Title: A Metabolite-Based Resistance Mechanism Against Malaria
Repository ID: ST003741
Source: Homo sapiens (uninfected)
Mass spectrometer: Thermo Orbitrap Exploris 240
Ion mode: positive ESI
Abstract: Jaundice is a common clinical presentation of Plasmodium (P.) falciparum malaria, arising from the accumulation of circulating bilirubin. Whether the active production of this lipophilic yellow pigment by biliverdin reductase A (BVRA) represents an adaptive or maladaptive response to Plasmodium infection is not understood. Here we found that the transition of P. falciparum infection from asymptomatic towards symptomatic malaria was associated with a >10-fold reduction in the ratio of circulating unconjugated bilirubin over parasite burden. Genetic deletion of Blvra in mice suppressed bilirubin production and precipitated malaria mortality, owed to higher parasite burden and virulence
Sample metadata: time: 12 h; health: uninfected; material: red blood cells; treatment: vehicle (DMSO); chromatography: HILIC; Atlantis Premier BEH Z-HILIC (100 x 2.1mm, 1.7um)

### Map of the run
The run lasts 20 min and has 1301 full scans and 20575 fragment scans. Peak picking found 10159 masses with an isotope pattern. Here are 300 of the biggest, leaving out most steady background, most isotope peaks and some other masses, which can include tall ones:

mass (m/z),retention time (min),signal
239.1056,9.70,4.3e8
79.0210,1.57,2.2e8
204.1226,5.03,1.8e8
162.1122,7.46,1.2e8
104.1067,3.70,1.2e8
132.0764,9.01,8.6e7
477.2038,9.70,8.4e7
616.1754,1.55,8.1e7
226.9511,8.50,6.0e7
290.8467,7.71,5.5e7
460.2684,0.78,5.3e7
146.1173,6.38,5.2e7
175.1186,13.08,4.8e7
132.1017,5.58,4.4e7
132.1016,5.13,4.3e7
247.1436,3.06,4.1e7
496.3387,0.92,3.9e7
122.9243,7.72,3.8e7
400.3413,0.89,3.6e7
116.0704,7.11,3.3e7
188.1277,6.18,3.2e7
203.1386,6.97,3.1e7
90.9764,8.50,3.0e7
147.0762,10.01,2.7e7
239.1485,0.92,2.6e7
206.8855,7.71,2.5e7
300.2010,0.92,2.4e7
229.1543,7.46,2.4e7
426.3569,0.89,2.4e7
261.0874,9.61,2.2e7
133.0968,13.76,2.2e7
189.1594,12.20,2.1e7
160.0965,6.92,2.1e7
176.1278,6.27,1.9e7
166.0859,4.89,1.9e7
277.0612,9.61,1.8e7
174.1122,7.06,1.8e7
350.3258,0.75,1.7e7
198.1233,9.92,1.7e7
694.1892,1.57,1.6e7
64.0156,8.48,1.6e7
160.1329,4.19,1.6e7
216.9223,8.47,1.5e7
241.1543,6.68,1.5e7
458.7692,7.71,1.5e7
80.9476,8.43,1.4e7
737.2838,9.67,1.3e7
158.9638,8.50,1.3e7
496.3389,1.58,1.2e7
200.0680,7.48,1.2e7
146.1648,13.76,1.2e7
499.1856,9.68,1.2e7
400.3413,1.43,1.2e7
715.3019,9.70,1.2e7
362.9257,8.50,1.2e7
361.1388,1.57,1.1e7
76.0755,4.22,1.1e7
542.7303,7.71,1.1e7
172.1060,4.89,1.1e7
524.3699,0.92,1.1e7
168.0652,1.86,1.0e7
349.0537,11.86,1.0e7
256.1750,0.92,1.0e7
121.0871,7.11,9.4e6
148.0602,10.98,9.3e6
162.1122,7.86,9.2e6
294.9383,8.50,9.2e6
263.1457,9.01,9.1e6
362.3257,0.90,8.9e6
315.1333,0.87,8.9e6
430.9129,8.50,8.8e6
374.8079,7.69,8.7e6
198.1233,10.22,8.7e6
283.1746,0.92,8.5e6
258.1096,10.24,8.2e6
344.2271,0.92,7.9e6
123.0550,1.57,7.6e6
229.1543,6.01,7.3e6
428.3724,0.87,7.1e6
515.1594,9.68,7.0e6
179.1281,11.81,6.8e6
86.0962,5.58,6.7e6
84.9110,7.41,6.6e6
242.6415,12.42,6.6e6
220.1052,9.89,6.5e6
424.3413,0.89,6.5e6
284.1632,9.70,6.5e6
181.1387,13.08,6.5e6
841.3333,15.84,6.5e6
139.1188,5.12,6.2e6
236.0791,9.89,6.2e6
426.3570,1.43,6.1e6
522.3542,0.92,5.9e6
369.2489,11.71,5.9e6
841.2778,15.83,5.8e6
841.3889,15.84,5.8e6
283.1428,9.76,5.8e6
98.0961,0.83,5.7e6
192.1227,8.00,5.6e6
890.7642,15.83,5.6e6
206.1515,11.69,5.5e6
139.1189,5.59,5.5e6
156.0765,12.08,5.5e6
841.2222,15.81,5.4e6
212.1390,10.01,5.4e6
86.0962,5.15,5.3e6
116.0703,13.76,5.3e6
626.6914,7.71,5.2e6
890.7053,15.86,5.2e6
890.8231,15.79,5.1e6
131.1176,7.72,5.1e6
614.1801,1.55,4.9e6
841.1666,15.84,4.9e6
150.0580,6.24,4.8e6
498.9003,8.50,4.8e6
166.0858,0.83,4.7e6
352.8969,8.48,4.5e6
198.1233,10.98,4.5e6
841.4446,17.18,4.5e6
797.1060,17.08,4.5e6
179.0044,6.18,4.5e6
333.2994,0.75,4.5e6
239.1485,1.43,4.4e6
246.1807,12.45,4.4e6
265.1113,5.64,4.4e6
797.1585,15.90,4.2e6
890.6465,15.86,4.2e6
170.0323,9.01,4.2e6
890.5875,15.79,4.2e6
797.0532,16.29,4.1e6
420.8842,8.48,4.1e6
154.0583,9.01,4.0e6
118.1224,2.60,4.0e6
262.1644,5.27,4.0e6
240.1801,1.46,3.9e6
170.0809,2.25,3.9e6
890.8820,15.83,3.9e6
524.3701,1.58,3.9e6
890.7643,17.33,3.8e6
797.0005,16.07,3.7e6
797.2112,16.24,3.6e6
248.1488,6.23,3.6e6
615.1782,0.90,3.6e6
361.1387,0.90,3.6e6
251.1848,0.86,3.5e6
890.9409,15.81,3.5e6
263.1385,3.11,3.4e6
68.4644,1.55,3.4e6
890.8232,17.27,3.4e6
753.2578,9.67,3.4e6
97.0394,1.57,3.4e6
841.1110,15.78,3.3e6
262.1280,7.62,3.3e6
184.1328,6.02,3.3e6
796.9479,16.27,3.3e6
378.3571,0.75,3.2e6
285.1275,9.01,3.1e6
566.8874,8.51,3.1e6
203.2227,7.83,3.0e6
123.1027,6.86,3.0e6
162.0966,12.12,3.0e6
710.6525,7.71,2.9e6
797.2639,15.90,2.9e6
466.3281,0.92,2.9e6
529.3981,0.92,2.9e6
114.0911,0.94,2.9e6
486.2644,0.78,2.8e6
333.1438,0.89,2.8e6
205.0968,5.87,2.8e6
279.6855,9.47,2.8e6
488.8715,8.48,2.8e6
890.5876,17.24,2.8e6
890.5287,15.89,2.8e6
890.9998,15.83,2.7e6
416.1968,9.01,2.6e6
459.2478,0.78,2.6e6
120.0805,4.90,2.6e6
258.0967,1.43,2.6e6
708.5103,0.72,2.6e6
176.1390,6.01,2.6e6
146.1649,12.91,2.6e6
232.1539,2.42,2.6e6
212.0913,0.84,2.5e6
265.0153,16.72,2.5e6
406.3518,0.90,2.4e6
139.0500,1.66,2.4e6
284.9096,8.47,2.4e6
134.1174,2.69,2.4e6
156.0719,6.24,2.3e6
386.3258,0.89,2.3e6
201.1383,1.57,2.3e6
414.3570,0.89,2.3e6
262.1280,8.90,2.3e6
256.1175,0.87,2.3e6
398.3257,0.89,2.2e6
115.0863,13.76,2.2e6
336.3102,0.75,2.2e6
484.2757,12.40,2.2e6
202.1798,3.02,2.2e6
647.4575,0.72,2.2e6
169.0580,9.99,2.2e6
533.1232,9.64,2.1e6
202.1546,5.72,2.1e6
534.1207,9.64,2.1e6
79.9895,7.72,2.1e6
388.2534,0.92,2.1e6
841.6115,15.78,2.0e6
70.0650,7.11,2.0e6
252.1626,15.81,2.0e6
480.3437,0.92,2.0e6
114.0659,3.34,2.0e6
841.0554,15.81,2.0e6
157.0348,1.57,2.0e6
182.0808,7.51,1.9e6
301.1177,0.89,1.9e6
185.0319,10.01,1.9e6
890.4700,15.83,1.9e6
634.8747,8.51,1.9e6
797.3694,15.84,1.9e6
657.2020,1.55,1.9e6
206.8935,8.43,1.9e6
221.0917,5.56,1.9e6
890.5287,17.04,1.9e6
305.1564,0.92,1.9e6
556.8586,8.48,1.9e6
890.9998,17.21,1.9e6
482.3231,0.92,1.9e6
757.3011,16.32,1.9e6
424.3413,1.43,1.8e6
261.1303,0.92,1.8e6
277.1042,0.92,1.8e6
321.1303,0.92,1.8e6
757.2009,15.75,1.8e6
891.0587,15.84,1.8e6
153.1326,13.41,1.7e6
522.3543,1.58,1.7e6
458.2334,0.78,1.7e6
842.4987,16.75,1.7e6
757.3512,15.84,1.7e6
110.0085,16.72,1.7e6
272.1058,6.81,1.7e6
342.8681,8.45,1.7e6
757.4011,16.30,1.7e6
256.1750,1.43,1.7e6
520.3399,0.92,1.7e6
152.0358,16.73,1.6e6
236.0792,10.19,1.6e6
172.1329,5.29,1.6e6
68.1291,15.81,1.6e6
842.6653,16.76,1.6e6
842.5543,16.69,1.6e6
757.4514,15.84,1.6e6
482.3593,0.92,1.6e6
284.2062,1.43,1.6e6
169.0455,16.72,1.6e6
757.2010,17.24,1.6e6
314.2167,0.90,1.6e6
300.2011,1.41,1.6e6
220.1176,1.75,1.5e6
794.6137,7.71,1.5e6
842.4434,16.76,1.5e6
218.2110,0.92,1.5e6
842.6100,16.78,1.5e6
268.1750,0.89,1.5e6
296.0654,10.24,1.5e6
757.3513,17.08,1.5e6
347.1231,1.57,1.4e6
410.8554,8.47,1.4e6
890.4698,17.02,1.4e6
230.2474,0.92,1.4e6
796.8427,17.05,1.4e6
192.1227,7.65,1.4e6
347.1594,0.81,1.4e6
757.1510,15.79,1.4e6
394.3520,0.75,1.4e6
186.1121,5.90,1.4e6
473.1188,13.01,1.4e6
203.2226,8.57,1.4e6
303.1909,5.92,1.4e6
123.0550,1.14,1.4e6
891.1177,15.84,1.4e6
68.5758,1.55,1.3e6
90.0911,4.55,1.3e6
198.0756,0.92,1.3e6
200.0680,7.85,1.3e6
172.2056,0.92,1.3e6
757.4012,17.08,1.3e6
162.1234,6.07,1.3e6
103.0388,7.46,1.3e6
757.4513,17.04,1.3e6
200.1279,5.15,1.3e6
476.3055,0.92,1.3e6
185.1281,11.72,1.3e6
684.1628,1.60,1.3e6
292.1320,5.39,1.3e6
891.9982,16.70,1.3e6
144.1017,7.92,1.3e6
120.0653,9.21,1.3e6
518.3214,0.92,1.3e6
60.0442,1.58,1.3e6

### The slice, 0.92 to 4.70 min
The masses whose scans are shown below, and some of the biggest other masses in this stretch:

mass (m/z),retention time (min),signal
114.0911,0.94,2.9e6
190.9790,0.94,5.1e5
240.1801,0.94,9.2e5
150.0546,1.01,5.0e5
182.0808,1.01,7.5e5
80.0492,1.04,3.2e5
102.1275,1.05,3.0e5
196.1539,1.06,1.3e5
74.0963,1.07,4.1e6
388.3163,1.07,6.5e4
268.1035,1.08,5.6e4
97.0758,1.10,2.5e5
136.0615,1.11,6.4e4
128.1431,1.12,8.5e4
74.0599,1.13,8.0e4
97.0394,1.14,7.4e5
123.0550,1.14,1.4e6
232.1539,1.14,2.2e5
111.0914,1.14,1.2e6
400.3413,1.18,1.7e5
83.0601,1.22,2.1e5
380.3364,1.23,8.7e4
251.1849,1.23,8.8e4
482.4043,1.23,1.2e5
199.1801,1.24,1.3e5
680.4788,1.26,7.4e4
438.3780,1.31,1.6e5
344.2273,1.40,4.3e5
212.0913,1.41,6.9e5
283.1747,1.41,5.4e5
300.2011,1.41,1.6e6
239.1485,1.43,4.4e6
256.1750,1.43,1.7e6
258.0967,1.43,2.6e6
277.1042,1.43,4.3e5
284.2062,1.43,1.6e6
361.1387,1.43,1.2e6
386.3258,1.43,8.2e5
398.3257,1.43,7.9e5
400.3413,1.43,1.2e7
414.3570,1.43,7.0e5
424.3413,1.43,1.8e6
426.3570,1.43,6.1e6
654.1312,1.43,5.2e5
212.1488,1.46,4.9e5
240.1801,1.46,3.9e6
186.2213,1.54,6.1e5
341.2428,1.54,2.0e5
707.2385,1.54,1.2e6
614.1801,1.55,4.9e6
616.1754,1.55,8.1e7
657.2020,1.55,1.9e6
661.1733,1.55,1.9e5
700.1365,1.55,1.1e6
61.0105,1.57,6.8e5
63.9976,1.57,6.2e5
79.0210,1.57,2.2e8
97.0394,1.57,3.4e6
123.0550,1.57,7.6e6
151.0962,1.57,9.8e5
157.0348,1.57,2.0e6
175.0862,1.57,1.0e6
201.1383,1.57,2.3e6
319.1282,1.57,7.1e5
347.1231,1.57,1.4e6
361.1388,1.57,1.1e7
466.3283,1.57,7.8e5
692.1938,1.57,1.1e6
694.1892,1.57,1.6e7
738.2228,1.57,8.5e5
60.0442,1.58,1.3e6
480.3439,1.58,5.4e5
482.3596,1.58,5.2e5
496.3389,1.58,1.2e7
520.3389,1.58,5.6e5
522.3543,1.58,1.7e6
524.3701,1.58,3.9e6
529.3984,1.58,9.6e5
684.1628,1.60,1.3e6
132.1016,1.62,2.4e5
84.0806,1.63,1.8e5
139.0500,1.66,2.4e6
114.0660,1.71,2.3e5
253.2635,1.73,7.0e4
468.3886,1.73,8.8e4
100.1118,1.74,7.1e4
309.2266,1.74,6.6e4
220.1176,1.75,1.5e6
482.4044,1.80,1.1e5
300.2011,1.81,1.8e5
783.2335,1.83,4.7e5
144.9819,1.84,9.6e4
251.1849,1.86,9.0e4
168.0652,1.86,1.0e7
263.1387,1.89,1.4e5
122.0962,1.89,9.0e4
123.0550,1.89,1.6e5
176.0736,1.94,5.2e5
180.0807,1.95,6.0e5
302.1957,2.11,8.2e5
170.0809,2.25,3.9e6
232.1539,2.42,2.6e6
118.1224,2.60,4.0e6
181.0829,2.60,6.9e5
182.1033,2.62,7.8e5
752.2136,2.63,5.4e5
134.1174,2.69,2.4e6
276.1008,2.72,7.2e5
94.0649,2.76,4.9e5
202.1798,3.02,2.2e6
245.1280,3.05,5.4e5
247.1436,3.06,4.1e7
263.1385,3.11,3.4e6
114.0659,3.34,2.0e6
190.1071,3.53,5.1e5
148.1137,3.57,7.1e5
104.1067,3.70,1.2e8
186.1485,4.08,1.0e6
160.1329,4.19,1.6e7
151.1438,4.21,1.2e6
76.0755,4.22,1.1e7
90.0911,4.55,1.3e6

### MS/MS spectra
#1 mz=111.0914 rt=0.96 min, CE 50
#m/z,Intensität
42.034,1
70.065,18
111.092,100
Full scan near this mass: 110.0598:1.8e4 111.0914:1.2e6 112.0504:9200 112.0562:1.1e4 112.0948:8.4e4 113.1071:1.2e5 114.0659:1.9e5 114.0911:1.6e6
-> Assigned ions: 70.065 C4H8N+, 42.034 C2H4N+. Ion formula C6H11N2+; adduct and structure open.

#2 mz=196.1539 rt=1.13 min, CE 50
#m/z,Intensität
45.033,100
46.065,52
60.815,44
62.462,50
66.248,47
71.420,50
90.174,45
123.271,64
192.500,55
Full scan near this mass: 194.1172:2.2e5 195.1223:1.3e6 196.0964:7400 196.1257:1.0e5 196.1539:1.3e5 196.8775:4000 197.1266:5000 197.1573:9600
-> Ion formula probably C8H22NO4+. Some main peaks are unassigned, so the spectrum may be mixed.

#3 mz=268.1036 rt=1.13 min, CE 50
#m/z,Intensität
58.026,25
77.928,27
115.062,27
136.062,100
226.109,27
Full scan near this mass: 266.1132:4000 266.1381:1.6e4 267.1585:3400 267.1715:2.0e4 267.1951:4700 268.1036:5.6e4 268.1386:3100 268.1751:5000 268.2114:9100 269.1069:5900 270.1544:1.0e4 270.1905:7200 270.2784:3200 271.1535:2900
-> Ion formula probably C10H14N5O4+.
Chance of each structure for C10H13N5O4 [M+H]+:
  2-(hydroxymethyl)-5-(2-imino-1H-purin-9-yl)oxolane-3,4-diol, N=c1nc2c(c[nH]1)ncn2C1OC(CO)C(O)C1O 0.25
  2-(6-aminopurin-9-yl)oxane-3,4,5-triol, Nc1ncnc2c1ncn2C1OCC(O)C(O)C1O 0.04
  Nc1nncc2c1ncn2C1OC(CO)C(O)C1O 0.04
  Adenosine, Nc1ncnc2c1ncn2C1OC(CO)C(O)C1O 0.04
  not listed 0.63

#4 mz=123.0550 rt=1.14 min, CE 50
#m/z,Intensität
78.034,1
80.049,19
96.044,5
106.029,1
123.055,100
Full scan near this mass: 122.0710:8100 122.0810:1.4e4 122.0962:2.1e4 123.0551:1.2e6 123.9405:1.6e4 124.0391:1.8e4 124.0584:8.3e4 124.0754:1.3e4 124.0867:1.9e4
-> [M+H]+ of C6H6N2O; probably Nicotinamide, NC(=O)c1cccnc1 or a near isomer. Class: Pyridines and derivatives.
Chance of each structure for C6H6N2O [M+H]+:
  Nicotinamide, NC(=O)c1cccnc1 0.45
  not listed 0.55

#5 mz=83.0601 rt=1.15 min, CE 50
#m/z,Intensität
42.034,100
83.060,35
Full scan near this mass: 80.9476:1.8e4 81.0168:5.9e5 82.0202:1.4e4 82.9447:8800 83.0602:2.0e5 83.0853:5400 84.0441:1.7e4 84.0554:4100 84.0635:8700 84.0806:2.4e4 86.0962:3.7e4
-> Ion formula C4H7N2+; adduct and structure open. A better scan would help confirm this.

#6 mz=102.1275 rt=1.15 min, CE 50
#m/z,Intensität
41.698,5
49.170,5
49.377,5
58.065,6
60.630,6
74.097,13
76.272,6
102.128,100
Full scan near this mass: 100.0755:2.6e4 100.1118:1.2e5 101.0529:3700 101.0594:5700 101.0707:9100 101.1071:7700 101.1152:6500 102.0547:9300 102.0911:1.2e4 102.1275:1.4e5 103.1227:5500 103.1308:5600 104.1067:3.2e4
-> Fragments: 74.097 C4H12N+, 58.065 C3H8N+. Likely formula C6H15N ([M+H]+, ion C6H16N+).

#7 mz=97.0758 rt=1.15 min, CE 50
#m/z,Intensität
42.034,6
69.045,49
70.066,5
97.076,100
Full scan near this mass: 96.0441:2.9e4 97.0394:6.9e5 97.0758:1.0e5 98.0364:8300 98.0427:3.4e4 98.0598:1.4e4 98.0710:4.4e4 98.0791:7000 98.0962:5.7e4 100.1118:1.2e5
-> Likely formula C5H8N2 ([M+H]+, ion C5H9N2+). The spectrum may be mixed.

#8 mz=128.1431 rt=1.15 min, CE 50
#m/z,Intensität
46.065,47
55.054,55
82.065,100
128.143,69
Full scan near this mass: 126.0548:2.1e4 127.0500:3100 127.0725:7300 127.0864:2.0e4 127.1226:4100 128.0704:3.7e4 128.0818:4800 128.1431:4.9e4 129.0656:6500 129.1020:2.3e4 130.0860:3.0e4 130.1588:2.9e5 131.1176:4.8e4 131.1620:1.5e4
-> Likely formula C8H17N ([M+H]+, ion C8H18N+). Class: Organonitrogen compounds.
Chance of each structure for C8H17N [M+H]+:
  N,N-Dimethylcyclohexanamine, CN(C)C1CCCCC1 0.25
  N-Ethylcyclohexylamine, CCNC1CCCCC1 0.07
  not listed 0.68

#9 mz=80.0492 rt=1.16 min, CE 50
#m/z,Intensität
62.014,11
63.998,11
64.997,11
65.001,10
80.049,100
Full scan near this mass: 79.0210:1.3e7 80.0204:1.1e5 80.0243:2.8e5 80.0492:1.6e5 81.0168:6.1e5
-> Ion formula probably C5H6N+. A better scan would help confirm this. The spectrum may be mixed.

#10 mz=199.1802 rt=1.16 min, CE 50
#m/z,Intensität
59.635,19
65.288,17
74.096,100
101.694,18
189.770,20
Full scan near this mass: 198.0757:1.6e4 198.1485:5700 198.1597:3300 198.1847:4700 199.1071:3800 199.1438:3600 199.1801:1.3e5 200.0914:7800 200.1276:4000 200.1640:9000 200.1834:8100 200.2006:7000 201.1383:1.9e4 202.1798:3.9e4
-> Likely formula C11H22N2O ([M+H]+, ion C11H23N2O+). Class: Organic carbonic acids and derivatives. A better scan would help confirm this.
Chance of each structure for C11H22N2O [M+H]+:
  3-cyclohexyl-1,1-diethylurea, CCN(CC)C(=O)NC1CCCCC1 0.37
  not listed 0.63

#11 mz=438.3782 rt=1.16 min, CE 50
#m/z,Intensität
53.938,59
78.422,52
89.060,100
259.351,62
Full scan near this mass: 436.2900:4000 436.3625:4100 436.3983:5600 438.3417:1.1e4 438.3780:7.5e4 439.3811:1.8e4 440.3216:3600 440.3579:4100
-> Ion formula C23H52NO6+; adduct and structure open. A better scan would help confirm this. Some main peaks are unassigned, so the spectrum may be mixed.

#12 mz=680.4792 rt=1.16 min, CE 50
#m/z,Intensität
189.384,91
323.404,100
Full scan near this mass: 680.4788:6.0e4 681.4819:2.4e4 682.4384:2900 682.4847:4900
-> Ion formula probably C42H67NO4P+. Another ion of the same compound would help confirm this. Some main peaks are unassigned, so the spectrum may be mixed.

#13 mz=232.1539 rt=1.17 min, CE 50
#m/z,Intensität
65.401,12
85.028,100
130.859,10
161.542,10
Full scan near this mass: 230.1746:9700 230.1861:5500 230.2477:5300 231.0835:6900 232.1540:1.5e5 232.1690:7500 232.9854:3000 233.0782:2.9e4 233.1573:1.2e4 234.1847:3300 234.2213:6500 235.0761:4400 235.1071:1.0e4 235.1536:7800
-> Ion formula C11H22NO4+; adduct and structure open. A better scan would help confirm this.

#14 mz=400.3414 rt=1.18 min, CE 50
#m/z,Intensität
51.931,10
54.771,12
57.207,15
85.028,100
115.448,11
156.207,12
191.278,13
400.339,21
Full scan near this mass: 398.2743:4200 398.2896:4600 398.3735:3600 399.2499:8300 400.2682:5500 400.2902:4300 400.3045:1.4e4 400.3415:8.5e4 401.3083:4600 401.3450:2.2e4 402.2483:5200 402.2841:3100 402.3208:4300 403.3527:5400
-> Ion formula C23H46NO4+; adduct and structure open. A better scan would help confirm this.

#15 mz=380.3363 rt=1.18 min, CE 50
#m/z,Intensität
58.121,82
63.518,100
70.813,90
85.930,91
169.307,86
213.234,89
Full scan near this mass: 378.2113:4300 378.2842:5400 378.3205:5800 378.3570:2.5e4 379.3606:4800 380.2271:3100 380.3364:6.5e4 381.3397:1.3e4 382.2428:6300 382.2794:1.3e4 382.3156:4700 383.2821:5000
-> Ion formula probably C20H46NO5+. Another ion of the same compound would help confirm this. Some main peaks are unassigned, so the spectrum may be mixed.

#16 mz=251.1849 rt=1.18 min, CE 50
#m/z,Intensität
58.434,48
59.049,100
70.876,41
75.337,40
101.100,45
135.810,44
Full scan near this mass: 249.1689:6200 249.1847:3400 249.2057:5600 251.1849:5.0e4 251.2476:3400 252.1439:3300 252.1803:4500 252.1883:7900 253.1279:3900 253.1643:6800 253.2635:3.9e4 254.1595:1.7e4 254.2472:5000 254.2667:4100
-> Ion formula probably C12H27O5+. A better scan would help confirm this. Some main peaks are unassigned, so the spectrum may be mixed.

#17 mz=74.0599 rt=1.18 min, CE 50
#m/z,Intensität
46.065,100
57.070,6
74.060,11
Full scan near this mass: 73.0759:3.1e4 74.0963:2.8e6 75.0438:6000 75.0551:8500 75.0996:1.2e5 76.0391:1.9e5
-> Likely formula C3H7NO ([M+H]+, ion C3H8NO+). The spectrum may be mixed.
Chance of each structure for C3H7NO [M+H]+:
  Dimethylformamide, CN(C)C=O 0.49
  N-Methylacetamide, CNC(C)=O 0.11
  not listed 0.40

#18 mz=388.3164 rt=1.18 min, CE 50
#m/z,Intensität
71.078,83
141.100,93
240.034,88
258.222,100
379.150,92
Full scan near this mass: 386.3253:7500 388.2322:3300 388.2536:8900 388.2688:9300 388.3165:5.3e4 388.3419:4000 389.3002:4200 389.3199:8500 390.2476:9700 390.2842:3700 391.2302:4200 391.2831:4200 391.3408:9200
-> Ion formula probably C20H42N3O4+. Another ion of the same compound would help confirm this. Some main peaks are unassigned, so the spectrum may be mixed.

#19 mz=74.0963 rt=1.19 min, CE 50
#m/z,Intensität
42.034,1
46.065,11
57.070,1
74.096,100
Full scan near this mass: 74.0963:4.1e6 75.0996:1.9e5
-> Ion formula C4H12N+; adduct and structure open. Class: Organonitrogen compounds.

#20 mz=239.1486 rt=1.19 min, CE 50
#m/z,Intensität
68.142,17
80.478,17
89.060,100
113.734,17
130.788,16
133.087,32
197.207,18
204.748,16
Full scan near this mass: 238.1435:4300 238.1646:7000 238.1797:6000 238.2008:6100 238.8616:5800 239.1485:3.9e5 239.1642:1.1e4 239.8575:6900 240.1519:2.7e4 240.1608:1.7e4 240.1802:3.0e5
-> Ion formula C10H23O6+; adduct and structure open.

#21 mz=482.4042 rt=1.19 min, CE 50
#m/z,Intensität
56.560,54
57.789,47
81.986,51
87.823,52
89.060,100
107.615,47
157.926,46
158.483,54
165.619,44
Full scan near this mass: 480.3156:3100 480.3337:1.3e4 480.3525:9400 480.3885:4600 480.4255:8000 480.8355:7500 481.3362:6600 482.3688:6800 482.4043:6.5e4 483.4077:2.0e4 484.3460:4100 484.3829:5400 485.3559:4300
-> Ion formula probably C25H56NO7+. A better scan would help confirm this. Some main peaks are unassigned, so the spectrum may be mixed.

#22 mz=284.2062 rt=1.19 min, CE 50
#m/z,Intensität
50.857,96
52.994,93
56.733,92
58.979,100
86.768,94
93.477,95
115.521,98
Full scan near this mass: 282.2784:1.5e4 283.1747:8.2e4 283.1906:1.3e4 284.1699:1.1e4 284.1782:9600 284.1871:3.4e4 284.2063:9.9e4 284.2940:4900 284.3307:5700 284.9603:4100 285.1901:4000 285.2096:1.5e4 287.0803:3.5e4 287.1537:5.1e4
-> Ion formula probably C12H30NO6+. A better scan would help confirm this. Some main peaks are unassigned, so the spectrum may be mixed.

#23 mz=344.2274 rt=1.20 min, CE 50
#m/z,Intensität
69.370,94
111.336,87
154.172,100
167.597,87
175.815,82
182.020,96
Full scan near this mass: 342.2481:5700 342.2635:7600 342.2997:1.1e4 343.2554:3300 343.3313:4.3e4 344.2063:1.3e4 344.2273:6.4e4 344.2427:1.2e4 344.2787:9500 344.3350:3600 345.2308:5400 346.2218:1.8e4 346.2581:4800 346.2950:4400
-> Ion formula probably C14H34NO8+. A better scan would help confirm this. Some main peaks are unassigned, so the spectrum may be mixed.

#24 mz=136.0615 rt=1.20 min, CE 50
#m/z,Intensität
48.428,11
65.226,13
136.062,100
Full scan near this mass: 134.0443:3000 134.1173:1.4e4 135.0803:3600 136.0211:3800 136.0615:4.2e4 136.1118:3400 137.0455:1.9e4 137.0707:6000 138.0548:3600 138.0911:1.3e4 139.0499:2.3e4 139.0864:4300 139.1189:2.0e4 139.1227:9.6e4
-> Ion formula C5H6N5+; adduct and structure open. A better scan would help confirm this.

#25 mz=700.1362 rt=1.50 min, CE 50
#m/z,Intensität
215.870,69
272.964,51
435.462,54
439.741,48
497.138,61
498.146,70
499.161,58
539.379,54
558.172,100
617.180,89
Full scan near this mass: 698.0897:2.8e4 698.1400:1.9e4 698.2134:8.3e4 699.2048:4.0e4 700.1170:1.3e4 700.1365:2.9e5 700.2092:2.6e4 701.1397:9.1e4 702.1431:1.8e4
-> Formula only (level 4): C26H29ClF3N3O14, [M+H]+.

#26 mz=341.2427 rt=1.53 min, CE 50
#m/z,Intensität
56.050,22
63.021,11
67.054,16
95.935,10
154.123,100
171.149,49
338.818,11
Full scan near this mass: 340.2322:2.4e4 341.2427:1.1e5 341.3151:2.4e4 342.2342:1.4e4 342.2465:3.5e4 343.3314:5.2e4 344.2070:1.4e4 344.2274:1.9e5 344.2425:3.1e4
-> Ion formula probably C18H33N2O4+.

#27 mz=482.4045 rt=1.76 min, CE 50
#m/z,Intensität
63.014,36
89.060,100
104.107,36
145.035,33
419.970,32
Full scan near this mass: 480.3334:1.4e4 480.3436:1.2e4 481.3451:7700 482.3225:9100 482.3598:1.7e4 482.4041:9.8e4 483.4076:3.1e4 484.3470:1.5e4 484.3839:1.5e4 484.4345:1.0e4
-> Ion formula C25H56NO7+; adduct and structure open. Class: Organooxygen compounds. A better scan would help confirm this.

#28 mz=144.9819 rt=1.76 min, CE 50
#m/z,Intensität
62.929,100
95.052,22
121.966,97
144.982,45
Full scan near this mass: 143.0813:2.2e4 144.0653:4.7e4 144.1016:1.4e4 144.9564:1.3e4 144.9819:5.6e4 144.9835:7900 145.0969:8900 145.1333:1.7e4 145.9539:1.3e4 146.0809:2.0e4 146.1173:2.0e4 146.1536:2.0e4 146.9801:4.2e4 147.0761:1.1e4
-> Likely inorganic or metal-containing ion. A better scan would help confirm this.

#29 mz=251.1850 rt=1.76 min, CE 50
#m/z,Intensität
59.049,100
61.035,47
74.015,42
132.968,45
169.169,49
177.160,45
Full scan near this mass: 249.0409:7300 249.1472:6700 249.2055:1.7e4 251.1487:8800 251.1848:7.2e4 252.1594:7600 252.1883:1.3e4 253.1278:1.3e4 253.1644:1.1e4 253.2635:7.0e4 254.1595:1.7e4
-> Ion formula probably C12H27O5+. A better scan would help confirm this. Some main peaks are unassigned, so the spectrum may be mixed.

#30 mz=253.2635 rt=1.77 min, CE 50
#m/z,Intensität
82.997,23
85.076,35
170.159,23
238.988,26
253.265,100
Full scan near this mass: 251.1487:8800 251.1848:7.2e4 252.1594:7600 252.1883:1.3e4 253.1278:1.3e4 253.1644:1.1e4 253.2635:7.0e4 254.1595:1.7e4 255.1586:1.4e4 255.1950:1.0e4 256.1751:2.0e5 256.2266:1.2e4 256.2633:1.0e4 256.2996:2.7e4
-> Ion formula probably C16H33N2+. A better scan would help confirm this.

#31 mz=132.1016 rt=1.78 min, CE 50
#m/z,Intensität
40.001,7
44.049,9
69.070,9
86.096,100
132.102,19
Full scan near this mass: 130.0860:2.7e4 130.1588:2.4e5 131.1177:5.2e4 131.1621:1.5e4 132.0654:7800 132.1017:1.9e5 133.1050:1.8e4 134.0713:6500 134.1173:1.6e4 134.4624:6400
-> [M+H]+ of C6H13NO2; probably Leucine, CC(C)CC(N)C(=O)O or a near isomer. Class: Carboxylic acids and derivatives.

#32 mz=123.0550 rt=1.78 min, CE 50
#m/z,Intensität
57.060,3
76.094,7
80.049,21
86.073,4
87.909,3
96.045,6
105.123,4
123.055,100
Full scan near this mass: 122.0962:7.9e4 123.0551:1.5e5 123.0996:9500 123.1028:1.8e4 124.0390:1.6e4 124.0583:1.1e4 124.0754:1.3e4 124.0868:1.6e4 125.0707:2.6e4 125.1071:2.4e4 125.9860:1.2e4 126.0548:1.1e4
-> [M+H]+ of C6H6N2O; best candidate, uncertain: Nicotinamide, NC(=O)c1cccnc1.
Chance of each structure for C6H6N2O [M+H]+:
  Nicotinamide, NC(=O)c1cccnc1 0.61
  Isonicotinamide, NC(=O)c1ccncc1 0.29
  not listed 0.10

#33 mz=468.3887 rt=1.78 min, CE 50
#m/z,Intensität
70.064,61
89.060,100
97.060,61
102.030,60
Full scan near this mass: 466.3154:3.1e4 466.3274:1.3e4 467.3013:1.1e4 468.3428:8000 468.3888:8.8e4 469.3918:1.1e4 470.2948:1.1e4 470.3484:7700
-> Ion formula probably C24H54NO7+. A better scan would help confirm this.

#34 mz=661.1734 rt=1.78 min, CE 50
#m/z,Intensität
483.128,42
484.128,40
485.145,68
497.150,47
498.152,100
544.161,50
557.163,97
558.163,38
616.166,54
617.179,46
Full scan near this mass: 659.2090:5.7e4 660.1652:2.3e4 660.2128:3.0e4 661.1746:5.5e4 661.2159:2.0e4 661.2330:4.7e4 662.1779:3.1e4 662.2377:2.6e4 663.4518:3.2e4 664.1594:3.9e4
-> Ion formula probably C29H34NaO16+. A better scan would help confirm this. The spectrum may be mixed.

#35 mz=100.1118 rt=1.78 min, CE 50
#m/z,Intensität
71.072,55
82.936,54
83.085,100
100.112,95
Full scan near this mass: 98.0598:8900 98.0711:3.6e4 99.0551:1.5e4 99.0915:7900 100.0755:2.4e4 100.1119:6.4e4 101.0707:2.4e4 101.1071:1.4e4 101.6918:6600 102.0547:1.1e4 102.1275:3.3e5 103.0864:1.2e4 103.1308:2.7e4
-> Likely formula C6H13N ([M+H]+, ion C6H14N+). Class: Organonitrogen compounds.
Chance of each structure for C6H13N [M+H]+:
  CC1CCCCN1 0.07
  Cyclohexylamine, NC1CCCCC1 0.06
  3-methyl-2-methylidenebutan-1-amine, C=C(CN)C(C)C 0.04
  2-methylidenepentan-1-amine, C=C(CN)CCC (in silico) 0.04
  not listed 0.79

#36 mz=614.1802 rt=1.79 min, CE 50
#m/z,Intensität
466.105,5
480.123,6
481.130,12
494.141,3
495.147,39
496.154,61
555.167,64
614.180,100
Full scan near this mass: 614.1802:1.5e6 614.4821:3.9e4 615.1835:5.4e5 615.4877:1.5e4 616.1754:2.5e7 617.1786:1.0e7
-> Tentatively 5'-Methylthioinosine, CSCC1OC(n2cnc3c(=O)[nH]cnc32)C(O)C1O or a related isomer (C11H14N4O4S, [2M+NH4]+). Another ion of the same compound would help confirm this.

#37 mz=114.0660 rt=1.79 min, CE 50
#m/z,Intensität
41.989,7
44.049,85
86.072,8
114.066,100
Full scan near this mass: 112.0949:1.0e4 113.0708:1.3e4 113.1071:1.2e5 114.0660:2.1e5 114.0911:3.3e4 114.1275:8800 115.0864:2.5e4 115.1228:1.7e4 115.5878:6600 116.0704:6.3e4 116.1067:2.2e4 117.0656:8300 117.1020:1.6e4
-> Likely formula C4H7N3O ([M+H]+, ion C4H8N3O+).
Chance of each structure for C4H7N3O [M+H]+:
  Creatinine, CN1CC(=O)NC1=N 0.37
  not listed 0.63

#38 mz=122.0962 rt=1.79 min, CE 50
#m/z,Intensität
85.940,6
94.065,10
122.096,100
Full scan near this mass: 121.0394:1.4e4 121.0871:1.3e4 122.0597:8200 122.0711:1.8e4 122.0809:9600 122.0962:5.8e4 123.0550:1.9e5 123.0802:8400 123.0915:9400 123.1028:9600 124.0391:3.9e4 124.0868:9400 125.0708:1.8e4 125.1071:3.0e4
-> Likely formula C8H11N ([M+H]+, ion C8H12N+). A better scan would help confirm this.
Chance of each structure for C8H11N [M+H]+:
  N-ethylaniline, CCNc1ccccc1 0.31
  2-Ethylaniline, CCc1ccccc1N 0.13
  4-ethylaniline, CCc1ccc(N)cc1 0.10
  not listed 0.46

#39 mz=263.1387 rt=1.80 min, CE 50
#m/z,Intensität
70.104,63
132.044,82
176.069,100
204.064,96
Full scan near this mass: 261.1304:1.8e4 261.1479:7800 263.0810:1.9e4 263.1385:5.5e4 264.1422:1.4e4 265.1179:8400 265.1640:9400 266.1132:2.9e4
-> Ion formula C14H19N2O3+; adduct and structure open. A better scan would help confirm this.

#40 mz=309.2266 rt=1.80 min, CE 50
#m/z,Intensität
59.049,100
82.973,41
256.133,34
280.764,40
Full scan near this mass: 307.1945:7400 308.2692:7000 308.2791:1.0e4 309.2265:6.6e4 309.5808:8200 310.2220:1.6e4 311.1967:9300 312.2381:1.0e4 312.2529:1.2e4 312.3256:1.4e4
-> Ion formula probably C15H33O6+. Some main peaks are unassigned, so the spectrum may be mixed.

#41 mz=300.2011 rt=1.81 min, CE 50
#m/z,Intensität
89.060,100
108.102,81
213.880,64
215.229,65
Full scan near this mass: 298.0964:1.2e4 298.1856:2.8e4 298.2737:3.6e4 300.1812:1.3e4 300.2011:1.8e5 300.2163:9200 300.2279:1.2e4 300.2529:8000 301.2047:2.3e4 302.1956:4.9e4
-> Ion formula probably C12H30NO7+. Another ion of the same compound would help confirm this. Some main peaks are unassigned, so the spectrum may be mixed.

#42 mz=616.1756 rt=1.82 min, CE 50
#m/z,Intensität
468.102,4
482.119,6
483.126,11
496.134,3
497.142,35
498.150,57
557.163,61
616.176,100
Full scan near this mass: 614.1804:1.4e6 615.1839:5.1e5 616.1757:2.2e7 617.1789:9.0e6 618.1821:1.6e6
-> Ranked ion formulas (unconfirmed): C24H36NNaO14P+ 0.37.

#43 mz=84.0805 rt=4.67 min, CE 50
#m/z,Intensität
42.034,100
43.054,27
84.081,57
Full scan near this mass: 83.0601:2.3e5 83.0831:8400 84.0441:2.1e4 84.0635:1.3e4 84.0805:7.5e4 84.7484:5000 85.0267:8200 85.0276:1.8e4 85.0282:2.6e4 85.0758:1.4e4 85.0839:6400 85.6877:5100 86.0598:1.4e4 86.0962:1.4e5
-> Ion formula C5H10N+; adduct and structure open. Class: Organonitrogen compounds. Possibly formed in the source.

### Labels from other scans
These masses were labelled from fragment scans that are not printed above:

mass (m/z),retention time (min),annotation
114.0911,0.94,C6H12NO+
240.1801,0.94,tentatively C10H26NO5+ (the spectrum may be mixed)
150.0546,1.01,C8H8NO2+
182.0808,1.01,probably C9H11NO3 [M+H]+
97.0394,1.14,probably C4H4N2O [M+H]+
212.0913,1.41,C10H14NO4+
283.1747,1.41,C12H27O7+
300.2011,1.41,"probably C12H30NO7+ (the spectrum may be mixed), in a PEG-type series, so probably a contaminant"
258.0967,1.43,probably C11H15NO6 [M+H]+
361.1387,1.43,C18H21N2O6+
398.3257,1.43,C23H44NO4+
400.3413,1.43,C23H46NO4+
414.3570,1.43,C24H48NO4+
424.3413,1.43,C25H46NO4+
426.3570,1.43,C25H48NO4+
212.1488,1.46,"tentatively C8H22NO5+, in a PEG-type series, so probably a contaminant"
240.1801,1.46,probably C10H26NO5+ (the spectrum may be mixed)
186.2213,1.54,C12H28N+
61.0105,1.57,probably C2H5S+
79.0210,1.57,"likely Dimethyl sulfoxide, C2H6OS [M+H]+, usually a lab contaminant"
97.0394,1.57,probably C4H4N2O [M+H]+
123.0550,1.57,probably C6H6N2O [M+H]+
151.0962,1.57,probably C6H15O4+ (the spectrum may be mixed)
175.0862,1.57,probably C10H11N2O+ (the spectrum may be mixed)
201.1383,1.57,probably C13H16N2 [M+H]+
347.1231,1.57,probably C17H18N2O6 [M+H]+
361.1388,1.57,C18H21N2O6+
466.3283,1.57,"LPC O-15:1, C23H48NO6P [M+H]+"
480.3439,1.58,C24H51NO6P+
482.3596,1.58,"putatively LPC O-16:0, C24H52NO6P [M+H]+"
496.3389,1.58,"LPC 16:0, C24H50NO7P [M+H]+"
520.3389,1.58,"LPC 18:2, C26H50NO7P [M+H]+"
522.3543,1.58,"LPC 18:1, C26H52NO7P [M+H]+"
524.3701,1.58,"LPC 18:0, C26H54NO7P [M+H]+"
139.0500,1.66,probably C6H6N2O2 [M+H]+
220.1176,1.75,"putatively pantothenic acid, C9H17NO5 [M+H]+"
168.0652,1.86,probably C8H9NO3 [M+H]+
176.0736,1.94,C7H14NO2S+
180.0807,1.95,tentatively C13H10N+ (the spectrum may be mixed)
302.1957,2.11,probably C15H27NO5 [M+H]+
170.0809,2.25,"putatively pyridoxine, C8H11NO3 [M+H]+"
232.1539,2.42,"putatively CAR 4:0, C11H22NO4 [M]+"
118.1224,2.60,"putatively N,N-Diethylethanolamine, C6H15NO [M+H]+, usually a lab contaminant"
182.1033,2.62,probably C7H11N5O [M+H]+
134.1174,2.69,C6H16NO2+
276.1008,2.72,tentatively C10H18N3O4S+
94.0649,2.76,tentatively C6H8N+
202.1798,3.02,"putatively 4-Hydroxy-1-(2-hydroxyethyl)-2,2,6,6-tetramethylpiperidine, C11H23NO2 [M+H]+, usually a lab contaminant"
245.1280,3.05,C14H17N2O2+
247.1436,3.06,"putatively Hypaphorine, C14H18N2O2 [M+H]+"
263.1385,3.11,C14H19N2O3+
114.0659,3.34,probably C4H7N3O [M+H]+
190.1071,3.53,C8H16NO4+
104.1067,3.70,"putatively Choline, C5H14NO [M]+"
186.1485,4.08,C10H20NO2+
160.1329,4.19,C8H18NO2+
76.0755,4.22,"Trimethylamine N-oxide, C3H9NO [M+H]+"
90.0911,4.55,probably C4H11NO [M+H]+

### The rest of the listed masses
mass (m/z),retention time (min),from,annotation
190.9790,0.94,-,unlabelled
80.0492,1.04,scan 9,tentatively C5H6N+ (the spectrum may be mixed)
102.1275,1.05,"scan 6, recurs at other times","probably C6H15N [M+H]+ (perhaps background, or a peak's tail)"
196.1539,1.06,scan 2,tentatively C8H22NO4+ (the spectrum may be mixed)
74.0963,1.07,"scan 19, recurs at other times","C4H12N+ (perhaps background, or a peak's tail)"
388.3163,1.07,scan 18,tentatively C20H42N3O4+ (the spectrum may be mixed)
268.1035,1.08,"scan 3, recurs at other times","tentatively C10H14N5O4+ (perhaps background, or a peak's tail)"
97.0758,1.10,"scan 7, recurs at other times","probably C5H8N2 [M+H]+ (the spectrum may be mixed) (perhaps background, or a peak's tail)"
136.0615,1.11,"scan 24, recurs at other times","probably C5H6N5+ (perhaps background, or a peak's tail)"
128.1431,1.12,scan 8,probably C8H17N [M+H]+
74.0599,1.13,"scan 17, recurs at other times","probably C3H7NO [M+H]+ (the spectrum may be mixed) (perhaps background, or a peak's tail)"
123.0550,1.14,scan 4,"likely Nicotinamide or an isomer, C6H6N2O [M+H]+"
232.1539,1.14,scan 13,probably C11H22NO4+
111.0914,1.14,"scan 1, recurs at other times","C6H11N2+ (perhaps background, or a peak's tail)"
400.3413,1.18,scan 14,probably C23H46NO4+
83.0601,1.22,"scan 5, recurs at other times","probably C4H7N2+ (perhaps background, or a peak's tail)"
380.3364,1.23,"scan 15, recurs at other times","tentatively C20H46NO5+ (the spectrum may be mixed) (perhaps background, or a peak's tail)"
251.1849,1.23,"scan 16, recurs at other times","tentatively C12H27O5+ (the spectrum may be mixed) (perhaps background, or a peak's tail)"
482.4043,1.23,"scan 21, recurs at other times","tentatively C25H56NO7+ (the spectrum may be mixed) (perhaps background, or a peak's tail)"
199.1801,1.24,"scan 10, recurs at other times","probably C11H22N2O [M+H]+ (perhaps background, or a peak's tail)"
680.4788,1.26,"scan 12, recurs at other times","tentatively C42H67NO4P+ (the spectrum may be mixed) (perhaps background, or a peak's tail)"
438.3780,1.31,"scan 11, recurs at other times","probably C23H52NO6+ (the spectrum may be mixed) (perhaps background, or a peak's tail)"
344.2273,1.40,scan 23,"tentatively C14H34NO8+ (the spectrum may be mixed), in a PEG-type series, so probably a contaminant"
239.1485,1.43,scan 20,"probably C10H23O6+, which with 256.1750 and 277.1042 fits [M+H]+ of C10H22O6"
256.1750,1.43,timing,probably [M+NH4]+ of the molecule that gives 239.1485 (C10H22O6)
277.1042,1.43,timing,probably [M+K]+ of the molecule that gives 239.1485 (C10H22O6)
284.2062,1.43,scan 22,tentatively C12H30NO6+ (the spectrum may be mixed)
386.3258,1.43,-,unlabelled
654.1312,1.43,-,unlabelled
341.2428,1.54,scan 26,tentatively C18H33N2O4+
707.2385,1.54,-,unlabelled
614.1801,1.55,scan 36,"tentatively 5'-Methylthioinosine or an isomer, C11H14N4O4S [2M+NH4]+"
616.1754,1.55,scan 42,unlabelled
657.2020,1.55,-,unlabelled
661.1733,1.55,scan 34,tentatively C29H34NaO16+ (the spectrum may be mixed)
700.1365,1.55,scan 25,probably C26H29ClF3N3O14 [M+H]+
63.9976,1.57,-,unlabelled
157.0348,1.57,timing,"probably [2M+H]+ of the molecule that gives 79.0210 (likely Dimethyl sulfoxide), usually a lab contaminant"
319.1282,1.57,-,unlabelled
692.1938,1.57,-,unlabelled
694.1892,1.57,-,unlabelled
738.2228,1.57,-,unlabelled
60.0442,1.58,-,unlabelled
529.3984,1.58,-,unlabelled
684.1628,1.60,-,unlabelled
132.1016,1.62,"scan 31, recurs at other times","likely Leucine or an isomer, C6H13NO2 [M+H]+ (perhaps background, or a peak's tail)"
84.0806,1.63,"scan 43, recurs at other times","C5H10N+ (perhaps background, or a peak's tail)"
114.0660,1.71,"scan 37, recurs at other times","probably C4H7N3O [M+H]+ (perhaps background, or a peak's tail)"
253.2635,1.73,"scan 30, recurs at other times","tentatively C16H33N2+ (perhaps background, or a peak's tail)"
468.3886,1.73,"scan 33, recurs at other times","tentatively C24H54NO7+ (perhaps background, or a peak's tail)"
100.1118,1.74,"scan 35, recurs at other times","probably C6H13N [M+H]+ (perhaps background, or a peak's tail)"
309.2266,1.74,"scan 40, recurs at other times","tentatively C15H33O6+ (the spectrum may be mixed) (perhaps background, or a peak's tail)"
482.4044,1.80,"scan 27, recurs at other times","probably C25H56NO7+ (perhaps background, or a peak's tail)"
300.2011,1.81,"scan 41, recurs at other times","tentatively C12H30NO7+ (the spectrum may be mixed) (perhaps background, or a peak's tail)"
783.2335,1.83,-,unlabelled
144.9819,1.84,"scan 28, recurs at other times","probably an inorganic or metal-containing ion (perhaps background, or a peak's tail)"
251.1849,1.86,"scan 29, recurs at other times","tentatively C12H27O5+ (the spectrum may be mixed) (perhaps background, or a peak's tail)"
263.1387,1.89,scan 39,probably C14H19N2O3+
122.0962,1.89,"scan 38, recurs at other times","probably C8H11N [M+H]+ (perhaps background, or a peak's tail)"
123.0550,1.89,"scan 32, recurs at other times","tentatively Nicotinamide, C6H6N2O [M+H]+ (perhaps background, or a peak's tail)"
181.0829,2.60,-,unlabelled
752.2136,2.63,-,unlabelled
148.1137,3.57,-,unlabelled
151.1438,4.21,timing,probably [2M+H]+ of the molecule that gives 76.0755 (Trimethylamine N-oxide)

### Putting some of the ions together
- At 1.43 min, 3 masses probably come from one molecule, C10H22O6: 239.1485 [M+H]+, 256.1750 [M+NH4]+ and 277.1042 [M+K]+.
- At 1.57 min, 2 masses probably come from one molecule, likely Dimethyl sulfoxide (C2H6OS), usually a lab contaminant: 79.0210 [M+H]+ and 157.0348 [2M+H]+.
- At 4.22 min, 2 masses probably come from one molecule, Trimethylamine N-oxide (C3H9NO): 76.0755 [M+H]+ and 151.1438 [2M+H]+.